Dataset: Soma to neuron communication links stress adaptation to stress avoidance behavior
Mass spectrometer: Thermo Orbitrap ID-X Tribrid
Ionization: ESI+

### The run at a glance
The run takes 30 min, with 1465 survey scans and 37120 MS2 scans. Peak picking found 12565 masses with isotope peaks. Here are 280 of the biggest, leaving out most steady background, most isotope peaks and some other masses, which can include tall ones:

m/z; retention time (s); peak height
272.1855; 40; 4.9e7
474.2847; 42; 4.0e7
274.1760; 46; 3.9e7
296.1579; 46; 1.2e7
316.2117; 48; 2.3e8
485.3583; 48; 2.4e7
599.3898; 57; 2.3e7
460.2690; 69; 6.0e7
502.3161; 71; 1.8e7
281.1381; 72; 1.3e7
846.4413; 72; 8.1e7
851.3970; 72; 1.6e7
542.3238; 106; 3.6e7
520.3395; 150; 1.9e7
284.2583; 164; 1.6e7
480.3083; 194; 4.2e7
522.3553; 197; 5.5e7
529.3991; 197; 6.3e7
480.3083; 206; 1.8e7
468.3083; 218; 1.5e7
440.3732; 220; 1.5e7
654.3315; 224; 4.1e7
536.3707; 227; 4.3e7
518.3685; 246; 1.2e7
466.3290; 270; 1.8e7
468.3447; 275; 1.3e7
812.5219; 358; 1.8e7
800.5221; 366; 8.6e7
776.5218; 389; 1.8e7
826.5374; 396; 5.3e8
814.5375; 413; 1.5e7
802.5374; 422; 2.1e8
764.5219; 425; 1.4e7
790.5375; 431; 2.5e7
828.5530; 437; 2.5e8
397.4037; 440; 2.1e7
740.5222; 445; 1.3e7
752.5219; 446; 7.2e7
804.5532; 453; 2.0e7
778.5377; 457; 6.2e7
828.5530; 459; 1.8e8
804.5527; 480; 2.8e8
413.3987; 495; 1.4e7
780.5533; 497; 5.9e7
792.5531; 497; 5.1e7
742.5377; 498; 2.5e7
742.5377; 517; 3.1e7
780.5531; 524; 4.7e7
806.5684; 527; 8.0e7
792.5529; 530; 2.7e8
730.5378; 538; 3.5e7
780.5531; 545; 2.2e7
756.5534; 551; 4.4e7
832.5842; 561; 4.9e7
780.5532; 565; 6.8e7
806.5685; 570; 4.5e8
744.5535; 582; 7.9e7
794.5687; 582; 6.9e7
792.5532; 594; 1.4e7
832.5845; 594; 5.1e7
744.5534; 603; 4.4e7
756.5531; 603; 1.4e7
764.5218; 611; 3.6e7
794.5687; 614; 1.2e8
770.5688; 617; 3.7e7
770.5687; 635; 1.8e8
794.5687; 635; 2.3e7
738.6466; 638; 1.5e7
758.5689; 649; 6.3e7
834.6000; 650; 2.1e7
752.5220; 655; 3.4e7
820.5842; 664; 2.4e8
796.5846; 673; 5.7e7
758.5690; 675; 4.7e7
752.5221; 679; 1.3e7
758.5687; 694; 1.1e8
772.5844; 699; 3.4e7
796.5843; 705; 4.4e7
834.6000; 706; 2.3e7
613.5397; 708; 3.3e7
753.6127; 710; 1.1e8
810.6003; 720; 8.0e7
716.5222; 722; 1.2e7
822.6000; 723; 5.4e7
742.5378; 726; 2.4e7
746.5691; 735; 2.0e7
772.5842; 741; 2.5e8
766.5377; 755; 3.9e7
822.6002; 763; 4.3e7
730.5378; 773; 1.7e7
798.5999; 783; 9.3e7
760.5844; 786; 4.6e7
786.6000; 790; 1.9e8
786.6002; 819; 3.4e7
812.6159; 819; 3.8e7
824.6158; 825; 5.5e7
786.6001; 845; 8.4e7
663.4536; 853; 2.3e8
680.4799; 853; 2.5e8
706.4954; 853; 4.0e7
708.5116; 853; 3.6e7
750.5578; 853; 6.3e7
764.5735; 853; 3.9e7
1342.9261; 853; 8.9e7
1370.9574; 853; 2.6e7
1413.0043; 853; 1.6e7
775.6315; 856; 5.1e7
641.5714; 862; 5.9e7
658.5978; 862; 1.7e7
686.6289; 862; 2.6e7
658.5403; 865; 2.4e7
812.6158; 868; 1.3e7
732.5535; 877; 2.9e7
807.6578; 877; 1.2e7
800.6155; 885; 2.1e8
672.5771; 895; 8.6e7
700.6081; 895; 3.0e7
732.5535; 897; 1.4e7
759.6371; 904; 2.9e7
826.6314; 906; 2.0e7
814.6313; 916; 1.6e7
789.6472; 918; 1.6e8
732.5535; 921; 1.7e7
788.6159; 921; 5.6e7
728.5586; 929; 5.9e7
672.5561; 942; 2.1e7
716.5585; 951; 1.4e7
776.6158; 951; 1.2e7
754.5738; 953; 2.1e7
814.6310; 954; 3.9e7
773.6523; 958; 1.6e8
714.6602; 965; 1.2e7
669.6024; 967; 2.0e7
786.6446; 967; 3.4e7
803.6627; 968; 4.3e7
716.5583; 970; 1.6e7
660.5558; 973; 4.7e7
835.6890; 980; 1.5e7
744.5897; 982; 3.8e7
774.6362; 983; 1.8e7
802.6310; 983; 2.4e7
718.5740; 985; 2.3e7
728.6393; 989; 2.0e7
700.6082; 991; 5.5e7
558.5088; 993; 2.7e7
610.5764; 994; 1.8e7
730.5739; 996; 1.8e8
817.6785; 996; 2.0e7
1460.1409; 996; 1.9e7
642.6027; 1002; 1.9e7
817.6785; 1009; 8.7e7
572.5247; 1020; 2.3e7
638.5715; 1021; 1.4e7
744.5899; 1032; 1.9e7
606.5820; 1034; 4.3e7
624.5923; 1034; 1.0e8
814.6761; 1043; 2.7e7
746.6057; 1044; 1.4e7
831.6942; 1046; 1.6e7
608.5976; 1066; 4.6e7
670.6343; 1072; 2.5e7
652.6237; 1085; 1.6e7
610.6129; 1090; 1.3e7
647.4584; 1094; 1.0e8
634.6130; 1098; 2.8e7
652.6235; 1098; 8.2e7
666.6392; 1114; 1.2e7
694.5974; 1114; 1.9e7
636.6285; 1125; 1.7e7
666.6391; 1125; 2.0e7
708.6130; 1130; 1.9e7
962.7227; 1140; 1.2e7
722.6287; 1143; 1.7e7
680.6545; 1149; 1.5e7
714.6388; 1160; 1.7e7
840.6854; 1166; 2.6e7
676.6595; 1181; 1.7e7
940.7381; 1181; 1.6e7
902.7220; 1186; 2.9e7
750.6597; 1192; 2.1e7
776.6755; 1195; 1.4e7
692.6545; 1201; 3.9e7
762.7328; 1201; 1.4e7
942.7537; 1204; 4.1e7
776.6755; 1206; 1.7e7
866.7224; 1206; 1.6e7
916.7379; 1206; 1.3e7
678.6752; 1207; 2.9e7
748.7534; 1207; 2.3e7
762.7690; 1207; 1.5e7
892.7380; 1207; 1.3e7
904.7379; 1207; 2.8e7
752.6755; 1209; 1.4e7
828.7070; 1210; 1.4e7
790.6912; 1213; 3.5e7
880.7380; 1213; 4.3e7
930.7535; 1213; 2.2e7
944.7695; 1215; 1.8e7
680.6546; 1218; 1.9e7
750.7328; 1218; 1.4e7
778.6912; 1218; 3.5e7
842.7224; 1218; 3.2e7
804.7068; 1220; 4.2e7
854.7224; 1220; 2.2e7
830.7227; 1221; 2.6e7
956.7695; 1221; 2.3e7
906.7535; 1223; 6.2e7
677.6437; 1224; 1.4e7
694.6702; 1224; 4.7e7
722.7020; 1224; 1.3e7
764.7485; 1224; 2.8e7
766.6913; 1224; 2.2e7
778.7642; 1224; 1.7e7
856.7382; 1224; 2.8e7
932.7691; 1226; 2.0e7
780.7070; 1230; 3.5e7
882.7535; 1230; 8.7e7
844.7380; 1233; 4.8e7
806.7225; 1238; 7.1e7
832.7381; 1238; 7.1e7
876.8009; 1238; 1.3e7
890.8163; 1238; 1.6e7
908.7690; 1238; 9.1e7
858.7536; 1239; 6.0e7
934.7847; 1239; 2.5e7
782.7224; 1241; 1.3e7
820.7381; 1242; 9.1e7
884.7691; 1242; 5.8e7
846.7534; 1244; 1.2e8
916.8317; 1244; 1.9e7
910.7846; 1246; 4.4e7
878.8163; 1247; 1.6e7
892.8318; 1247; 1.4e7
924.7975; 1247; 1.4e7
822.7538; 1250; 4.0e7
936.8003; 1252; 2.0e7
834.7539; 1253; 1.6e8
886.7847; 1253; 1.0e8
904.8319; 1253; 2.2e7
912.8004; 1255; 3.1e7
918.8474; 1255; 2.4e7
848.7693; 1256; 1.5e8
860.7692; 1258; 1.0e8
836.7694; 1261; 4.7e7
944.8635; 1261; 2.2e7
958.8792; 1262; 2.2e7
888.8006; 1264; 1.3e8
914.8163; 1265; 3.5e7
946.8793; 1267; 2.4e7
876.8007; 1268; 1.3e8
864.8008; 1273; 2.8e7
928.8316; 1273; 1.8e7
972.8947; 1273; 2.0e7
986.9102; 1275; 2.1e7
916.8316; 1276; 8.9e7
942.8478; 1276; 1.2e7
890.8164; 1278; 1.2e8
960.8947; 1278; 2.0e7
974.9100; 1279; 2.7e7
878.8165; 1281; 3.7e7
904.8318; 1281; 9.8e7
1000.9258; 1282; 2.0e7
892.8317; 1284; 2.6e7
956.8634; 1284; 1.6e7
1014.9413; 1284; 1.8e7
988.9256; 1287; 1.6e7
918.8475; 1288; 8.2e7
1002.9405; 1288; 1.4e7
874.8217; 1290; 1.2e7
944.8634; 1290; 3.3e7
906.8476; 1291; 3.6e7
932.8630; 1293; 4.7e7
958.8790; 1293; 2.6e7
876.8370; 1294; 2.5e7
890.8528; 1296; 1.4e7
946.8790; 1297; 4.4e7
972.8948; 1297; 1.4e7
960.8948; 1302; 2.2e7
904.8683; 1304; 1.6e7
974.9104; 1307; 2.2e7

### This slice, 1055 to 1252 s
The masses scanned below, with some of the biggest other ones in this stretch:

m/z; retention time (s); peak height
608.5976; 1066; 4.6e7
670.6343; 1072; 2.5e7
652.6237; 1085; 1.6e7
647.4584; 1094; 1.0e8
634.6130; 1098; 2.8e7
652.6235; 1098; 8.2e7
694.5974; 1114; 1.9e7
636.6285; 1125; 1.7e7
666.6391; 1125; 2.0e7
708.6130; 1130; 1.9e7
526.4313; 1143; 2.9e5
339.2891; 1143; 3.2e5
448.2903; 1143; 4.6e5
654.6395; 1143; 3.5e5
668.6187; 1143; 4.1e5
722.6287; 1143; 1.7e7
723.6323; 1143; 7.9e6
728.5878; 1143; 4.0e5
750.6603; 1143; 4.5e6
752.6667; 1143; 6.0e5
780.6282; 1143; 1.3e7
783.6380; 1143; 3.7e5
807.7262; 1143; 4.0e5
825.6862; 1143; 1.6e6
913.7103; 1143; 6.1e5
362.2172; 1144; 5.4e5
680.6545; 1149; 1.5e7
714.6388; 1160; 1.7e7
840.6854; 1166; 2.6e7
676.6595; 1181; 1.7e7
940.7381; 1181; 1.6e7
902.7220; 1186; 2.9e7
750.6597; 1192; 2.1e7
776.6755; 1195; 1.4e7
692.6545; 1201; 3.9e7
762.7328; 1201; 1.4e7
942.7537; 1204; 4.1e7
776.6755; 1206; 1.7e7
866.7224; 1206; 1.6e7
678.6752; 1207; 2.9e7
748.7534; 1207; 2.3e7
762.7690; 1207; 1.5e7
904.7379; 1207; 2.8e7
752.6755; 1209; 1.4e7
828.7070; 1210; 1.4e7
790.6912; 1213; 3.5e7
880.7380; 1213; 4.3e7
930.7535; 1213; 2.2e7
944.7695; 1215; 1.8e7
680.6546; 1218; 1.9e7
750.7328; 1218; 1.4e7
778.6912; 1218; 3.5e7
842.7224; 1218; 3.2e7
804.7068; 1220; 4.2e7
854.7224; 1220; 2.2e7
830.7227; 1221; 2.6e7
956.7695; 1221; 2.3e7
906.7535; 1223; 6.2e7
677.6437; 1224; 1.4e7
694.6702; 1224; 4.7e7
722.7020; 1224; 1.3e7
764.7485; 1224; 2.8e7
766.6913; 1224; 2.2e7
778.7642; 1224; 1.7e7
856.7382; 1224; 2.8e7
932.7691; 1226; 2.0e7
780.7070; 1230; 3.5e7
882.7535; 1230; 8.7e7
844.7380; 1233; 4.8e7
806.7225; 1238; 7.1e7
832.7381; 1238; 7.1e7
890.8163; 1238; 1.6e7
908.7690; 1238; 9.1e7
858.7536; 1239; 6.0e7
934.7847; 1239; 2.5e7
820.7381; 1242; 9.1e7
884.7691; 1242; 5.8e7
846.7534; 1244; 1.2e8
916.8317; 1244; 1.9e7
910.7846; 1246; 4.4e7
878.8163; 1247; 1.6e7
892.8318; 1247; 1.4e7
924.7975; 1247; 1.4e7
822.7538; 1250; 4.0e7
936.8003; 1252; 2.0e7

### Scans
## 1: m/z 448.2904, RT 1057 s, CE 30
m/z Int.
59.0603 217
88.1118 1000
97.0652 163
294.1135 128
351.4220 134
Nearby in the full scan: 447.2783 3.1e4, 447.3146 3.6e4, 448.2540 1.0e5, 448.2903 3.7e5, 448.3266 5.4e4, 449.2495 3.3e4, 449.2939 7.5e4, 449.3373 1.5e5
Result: By mass alone: 88.1118 C5H14N+, 59.0603 C2H7N2+.

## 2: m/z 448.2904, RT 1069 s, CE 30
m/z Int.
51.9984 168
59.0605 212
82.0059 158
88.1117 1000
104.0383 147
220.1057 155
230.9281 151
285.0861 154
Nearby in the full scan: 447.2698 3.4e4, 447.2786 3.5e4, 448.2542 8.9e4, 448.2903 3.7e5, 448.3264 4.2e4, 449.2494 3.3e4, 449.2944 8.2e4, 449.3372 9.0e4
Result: By mass alone: 88.1117 C5H14N+, 59.0605 C2H7N2+.

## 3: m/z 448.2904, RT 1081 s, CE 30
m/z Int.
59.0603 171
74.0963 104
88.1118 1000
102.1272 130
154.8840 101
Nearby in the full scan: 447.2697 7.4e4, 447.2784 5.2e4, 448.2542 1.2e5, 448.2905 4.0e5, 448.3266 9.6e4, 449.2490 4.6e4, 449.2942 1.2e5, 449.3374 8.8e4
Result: By mass alone: 102.1272 C6H16N+, 88.1118 C5H14N+, 74.0963 C4H12N+, 59.0603 C2H7N2+.

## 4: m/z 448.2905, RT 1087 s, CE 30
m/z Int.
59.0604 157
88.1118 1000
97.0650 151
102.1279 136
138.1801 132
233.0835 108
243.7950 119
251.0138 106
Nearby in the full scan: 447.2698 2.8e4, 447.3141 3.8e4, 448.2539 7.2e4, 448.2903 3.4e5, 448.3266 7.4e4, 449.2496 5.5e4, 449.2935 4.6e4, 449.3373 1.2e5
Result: By mass alone: 102.1279 C6H16N+, 97.0650 C6H9O+, 88.1118 C5H14N+, 59.0604 C2H7N2+.

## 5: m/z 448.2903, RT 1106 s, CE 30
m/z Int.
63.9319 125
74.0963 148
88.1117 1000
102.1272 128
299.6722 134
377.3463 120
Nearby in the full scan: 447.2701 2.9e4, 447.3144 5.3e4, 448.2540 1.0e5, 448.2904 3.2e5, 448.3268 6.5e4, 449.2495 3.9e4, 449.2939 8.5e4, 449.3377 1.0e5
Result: Tentative formulas, best first: C22H42NO8+, score 0.60. By mass alone: 102.1272 C6H16N+, 88.1117 C5H14N+, 74.0963 C4H12N+.

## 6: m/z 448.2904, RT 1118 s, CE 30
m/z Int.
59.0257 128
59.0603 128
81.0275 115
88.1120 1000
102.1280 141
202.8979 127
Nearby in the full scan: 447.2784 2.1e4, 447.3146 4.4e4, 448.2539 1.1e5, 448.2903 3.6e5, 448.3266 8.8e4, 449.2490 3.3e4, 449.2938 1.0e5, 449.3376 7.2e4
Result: By mass alone: 88.1120 C5H14N+, 59.0603 C2H7N2+.

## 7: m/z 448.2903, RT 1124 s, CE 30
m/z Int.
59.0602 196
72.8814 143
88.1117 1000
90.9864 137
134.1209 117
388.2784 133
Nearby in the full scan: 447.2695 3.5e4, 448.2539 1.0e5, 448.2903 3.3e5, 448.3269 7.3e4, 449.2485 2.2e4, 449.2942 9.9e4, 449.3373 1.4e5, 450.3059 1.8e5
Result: By mass alone: 88.1117 C5H14N+, 59.0602 C2H7N2+.

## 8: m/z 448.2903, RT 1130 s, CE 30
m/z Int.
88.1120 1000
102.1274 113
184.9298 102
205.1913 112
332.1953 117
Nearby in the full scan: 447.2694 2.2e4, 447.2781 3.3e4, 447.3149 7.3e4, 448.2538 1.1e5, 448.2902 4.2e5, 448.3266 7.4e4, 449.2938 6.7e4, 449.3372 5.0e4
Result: By mass alone: 102.1274 C6H16N+, 88.1120 C5H14N+.

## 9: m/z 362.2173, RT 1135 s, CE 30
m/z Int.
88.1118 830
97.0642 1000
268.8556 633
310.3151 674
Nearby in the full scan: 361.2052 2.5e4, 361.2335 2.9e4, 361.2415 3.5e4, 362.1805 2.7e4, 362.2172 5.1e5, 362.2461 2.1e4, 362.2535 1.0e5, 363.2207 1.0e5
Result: Tentative composition C17H32NO7+. A better scan would help confirm this.

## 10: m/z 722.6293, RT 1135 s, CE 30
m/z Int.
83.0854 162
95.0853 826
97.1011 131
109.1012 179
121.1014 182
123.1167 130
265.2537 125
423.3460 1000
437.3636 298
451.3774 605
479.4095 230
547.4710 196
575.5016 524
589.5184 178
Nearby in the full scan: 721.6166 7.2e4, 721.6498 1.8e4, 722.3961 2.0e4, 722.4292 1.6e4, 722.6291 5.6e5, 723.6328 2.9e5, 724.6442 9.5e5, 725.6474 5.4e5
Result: Level 3: TG 41:2 | C44H80O6 | [M+NH4]+. Only the total of carbons and double bonds is known.

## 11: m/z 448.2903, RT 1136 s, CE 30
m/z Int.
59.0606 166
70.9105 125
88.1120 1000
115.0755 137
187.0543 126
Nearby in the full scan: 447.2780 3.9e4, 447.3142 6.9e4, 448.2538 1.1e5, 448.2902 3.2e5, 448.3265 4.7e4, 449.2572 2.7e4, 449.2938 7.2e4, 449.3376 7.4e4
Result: By mass alone: 115.0755 C6H11O2+, 88.1120 C5H14N+, 59.0606 C2H7N2+.

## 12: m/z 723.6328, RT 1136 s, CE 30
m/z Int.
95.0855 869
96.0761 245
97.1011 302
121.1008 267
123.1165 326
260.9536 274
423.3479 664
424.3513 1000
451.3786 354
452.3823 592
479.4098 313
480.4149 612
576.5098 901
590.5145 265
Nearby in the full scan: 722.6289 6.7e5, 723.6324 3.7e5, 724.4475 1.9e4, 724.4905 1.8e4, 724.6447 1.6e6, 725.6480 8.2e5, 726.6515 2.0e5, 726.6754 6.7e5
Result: Composition C44H84NO6+; not identified further. The selected precursor is its M+1 isotope peak.

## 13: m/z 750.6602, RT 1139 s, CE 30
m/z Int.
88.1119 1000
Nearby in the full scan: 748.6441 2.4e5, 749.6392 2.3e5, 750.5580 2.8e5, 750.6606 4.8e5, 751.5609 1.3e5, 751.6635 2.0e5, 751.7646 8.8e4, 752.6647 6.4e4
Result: Tentative composition C46H88NO6+.

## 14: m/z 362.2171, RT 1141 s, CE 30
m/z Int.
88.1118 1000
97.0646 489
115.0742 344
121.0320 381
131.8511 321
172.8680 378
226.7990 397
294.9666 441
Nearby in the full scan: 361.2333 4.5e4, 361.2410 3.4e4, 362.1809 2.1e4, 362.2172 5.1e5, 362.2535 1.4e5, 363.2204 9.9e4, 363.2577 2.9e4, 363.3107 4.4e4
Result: Tentative composition C17H32NO7+. A better scan would help confirm this. Some main peaks are unassigned, so the spectrum may be mixed.

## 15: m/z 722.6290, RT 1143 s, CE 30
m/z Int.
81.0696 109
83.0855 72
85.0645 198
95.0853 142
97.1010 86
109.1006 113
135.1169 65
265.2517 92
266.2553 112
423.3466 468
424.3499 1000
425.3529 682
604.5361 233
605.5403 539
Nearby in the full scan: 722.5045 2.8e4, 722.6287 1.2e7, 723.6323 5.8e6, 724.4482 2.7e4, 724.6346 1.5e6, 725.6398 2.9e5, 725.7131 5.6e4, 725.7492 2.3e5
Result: Composition C44H84NO6+; not identified further.

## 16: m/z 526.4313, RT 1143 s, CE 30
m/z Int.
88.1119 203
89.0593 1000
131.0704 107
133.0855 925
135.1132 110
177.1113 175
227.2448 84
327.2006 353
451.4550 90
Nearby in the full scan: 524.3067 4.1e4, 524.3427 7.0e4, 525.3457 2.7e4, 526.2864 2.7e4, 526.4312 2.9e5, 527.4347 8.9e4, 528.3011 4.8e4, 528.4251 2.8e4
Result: Composition C27H60NO8+; not identified further.

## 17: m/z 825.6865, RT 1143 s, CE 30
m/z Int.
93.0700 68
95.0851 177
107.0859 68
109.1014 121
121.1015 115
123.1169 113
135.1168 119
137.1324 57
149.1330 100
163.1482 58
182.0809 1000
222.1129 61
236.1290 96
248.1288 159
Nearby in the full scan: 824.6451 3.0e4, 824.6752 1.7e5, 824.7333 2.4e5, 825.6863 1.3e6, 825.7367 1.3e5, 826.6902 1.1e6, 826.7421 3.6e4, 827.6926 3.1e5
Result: By mass alone: 135.1168 C10H15+, 123.1169 C9H15+, 109.1014 C8H13+, 95.0851 C7H11+, 93.0700 C7H9+.

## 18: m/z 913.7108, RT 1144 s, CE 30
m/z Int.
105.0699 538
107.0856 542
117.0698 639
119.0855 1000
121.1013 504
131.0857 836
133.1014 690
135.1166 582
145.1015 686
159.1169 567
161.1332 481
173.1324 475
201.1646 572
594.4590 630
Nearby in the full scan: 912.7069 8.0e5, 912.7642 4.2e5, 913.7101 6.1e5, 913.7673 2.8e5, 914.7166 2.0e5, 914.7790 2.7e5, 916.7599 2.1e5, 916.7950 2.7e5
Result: Composition C59H94NO6+; not identified further. The selected precursor is its M+1 isotope peak.

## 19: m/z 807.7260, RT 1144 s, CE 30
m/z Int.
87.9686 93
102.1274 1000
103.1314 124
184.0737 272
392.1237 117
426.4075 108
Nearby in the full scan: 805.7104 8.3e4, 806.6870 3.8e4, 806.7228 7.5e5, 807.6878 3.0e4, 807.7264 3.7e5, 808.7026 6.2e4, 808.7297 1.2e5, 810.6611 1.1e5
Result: Tentative composition C50H96NO6+. The selected precursor is its M+1 isotope peak.

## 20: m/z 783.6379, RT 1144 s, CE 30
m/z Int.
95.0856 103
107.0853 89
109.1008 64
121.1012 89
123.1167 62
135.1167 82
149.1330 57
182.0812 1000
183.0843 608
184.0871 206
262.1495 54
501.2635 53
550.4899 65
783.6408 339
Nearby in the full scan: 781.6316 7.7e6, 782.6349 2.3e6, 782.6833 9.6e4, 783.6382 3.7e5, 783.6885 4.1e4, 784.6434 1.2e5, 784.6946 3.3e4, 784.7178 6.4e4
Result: By mass alone: 135.1167 C10H15+, 121.1012 C9H13+, 109.1008 C8H13+, 107.0853 C8H11+, 95.0856 C7H11+.

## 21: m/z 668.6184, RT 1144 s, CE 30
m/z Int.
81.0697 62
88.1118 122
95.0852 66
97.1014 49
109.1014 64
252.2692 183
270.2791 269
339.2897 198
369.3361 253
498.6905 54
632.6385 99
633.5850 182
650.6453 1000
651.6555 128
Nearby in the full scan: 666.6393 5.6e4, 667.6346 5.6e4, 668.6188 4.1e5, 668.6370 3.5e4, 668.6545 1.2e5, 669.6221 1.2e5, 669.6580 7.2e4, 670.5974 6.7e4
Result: Composition C41H82NO5+; not identified further.

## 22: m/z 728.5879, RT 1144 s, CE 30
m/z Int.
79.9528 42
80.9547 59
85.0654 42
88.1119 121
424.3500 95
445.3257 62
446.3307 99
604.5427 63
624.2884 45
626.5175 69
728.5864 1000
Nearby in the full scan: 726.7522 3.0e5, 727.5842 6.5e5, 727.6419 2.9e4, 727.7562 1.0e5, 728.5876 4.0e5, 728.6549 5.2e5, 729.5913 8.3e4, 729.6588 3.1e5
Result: Composition C44H80NaO6+; not identified further. The selected precursor is its M+1 isotope peak. The spectrum may be mixed.

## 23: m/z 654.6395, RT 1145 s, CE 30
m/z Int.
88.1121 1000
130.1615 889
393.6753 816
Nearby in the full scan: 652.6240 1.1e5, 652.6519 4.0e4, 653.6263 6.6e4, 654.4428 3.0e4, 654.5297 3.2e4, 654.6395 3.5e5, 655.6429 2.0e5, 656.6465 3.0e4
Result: Tentative composition C41H84NO4+.

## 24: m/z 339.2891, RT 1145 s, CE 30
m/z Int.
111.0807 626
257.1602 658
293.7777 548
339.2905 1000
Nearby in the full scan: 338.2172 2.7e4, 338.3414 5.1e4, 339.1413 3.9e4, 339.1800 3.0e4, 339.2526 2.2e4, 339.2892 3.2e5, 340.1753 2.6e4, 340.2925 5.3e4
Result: Tentative composition C21H39O3+. Possibly formed in the source.

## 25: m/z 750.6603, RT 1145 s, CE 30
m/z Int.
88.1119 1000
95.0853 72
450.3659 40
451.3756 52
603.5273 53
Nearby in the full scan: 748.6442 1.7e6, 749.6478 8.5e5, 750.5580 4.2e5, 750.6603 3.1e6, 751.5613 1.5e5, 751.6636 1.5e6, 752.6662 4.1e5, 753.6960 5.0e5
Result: Tentative composition C46H88NO6+.

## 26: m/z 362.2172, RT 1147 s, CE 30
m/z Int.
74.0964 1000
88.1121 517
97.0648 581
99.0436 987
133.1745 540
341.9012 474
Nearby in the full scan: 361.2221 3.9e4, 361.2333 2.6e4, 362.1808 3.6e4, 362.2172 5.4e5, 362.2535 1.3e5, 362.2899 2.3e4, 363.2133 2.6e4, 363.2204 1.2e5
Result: Tentative composition C17H32NO7+.

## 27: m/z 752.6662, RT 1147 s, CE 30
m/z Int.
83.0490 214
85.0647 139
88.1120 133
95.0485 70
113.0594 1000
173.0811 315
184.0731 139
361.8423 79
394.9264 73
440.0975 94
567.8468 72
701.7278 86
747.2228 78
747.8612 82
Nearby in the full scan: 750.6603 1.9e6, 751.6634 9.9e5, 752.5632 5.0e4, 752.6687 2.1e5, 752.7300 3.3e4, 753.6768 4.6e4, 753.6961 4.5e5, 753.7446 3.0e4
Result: Tentative composition C46H88NO6+.

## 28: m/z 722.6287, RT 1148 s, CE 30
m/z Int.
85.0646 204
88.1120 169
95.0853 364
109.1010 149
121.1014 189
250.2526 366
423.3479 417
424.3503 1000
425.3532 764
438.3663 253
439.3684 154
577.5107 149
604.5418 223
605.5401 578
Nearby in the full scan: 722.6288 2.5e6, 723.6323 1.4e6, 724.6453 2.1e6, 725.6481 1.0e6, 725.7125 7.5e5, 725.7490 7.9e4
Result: Composition C44H84NO6+; not identified further.

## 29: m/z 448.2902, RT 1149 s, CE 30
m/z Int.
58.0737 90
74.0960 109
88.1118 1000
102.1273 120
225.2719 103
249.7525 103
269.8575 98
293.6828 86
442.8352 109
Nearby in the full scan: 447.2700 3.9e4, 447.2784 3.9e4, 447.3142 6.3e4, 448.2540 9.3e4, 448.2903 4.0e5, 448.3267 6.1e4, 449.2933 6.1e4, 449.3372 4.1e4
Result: Tentative formulas, best first: C22H42NO8+, score 0.55. By mass alone: 102.1273 C6H16N+, 88.1118 C5H14N+, 74.0960 C4H12N+.

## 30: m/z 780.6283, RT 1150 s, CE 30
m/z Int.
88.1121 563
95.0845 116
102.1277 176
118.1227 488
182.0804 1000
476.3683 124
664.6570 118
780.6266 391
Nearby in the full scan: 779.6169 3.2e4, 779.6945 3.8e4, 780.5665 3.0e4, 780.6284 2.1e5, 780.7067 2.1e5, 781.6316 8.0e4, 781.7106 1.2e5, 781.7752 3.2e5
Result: By mass alone: 118.1227 C6H16NO+, 102.1277 C6H16N+, 88.1121 C5H14N+. The spectrum may be mixed.

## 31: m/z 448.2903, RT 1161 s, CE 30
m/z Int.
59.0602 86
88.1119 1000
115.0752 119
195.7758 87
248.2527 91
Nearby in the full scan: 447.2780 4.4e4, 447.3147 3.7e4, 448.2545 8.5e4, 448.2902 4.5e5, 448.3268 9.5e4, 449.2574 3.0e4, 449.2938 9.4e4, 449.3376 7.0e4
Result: By mass alone: 115.0752 C6H11O2+, 88.1119 C5H14N+, 59.0602 C2H7N2+.

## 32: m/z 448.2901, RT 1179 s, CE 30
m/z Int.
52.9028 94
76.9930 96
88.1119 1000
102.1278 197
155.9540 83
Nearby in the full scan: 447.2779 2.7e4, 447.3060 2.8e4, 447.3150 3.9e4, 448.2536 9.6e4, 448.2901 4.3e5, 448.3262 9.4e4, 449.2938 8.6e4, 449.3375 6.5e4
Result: Tentative formulas, best first: C22H42NO8+, score 0.61. By mass alone: 102.1278 C6H16N+, 88.1119 C5H14N+.

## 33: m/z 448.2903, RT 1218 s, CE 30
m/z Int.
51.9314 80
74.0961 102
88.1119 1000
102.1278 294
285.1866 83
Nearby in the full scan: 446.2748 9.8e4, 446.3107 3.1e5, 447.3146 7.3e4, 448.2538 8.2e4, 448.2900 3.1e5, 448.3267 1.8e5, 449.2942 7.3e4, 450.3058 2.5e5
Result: Tentative formulas, best first: C22H42NO8+, score 0.85. By mass alone: 102.1278 C6H16N+, 88.1119 C5H14N+, 74.0961 C4H12N+.

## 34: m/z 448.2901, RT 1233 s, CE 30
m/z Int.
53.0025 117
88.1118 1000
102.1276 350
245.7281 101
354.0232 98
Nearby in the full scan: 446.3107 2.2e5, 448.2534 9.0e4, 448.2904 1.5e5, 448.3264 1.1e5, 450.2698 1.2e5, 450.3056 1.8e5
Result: Tentative formulas, best first: C22H42NO8+, score 0.72. By mass alone: 102.1276 C6H16N+, 88.1118 C5H14N+. The spectrum may be mixed.

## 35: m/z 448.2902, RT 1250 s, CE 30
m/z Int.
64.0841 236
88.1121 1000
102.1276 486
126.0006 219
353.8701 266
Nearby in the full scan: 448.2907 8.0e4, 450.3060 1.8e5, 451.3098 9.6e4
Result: Tentative formulas, best first: C22H42NO8+, score 0.38. By mass alone: 102.1276 C6H16N+, 88.1121 C5H14N+.

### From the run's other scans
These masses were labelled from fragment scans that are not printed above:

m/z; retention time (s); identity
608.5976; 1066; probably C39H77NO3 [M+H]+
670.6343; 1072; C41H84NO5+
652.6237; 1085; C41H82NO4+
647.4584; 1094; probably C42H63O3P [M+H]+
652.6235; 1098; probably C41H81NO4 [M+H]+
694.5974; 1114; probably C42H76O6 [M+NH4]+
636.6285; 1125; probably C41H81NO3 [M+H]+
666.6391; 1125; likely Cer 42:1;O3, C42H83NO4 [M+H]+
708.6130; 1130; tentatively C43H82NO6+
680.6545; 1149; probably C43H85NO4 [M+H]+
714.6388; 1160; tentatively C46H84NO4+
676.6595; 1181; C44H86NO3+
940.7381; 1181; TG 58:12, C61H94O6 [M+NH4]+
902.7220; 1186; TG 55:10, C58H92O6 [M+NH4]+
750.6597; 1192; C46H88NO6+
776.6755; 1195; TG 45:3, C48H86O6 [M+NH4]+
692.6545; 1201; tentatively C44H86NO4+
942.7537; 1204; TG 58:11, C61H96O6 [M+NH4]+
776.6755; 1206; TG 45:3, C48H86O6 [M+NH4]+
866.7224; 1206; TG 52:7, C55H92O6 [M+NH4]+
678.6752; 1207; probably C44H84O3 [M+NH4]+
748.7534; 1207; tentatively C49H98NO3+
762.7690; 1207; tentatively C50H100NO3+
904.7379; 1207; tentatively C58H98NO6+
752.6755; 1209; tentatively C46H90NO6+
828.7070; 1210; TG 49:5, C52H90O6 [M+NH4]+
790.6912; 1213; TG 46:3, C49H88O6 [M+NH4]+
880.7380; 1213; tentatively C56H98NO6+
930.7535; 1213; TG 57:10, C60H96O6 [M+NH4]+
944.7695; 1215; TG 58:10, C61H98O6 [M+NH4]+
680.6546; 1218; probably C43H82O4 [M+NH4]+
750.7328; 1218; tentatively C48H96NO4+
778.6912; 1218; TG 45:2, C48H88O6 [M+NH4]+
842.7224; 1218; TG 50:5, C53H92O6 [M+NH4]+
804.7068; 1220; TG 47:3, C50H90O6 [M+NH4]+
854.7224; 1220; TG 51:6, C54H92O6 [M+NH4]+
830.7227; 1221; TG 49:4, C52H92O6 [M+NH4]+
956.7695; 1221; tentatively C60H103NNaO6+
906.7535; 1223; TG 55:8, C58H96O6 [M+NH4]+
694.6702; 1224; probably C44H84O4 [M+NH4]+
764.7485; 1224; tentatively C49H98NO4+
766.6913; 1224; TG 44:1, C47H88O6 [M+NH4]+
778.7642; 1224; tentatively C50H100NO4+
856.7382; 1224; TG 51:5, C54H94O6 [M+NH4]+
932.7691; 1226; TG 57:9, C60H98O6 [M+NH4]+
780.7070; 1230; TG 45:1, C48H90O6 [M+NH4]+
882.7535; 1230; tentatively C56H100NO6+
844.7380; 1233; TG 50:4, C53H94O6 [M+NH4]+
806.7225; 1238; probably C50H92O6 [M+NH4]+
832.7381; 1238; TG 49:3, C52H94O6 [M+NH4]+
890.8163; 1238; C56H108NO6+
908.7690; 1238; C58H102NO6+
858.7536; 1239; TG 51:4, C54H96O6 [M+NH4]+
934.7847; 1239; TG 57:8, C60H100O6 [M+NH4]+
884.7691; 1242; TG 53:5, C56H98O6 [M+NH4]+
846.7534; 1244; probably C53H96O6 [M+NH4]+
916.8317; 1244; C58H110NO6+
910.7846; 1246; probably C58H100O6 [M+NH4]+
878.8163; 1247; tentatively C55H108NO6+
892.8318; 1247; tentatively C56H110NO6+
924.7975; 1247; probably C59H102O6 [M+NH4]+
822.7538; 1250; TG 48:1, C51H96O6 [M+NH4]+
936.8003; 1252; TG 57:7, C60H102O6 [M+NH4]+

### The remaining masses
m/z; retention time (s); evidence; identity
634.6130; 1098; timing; probably [M+H-H2O]+ of the molecule that gives 652.6235 (C41H81NO4)
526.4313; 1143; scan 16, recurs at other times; C27H60NO8+ (perhaps background, or a peak's tail)
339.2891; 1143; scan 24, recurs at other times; tentatively C21H39O3+ (perhaps background, or a peak's tail)
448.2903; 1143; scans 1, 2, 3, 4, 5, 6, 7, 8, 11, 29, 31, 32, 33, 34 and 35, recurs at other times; unknown (perhaps background, or a peak's tail)
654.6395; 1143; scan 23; tentatively C41H84NO4+
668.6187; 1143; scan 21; probably C41H82NO5+
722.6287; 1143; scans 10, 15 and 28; TG 41:2, C44H80O6 [M+NH4]+
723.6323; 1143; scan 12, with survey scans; probably an isotope peak of 722.6287
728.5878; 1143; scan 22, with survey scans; probably an isotope peak of 727.5842
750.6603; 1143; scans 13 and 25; tentatively C46H88NO6+
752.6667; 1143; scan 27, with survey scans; probably an isotope peak of 750.6603
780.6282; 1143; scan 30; unknown
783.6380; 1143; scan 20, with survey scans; probably an isotope peak of 780.6282
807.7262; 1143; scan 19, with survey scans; probably an isotope peak of 806.7227
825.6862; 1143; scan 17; unknown
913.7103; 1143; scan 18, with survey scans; probably an isotope peak of 912.7068
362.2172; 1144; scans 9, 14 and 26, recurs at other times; tentatively C17H32NO7+ (perhaps background, or a peak's tail)
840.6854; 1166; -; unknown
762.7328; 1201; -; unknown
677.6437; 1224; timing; probably [M+H]+ of the molecule that gives 694.6702 (C44H84O4)
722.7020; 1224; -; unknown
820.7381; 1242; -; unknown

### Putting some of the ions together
- At 1098 s, 2 masses probably come from one molecule, C41H81NO4: 652.6235 [M+H]+ and 634.6130 [M+H-H2O]+.
- At 1224 s, 2 masses probably come from one molecule, C44H84O4: 694.6702 [M+NH4]+ and 677.6437 [M+H]+.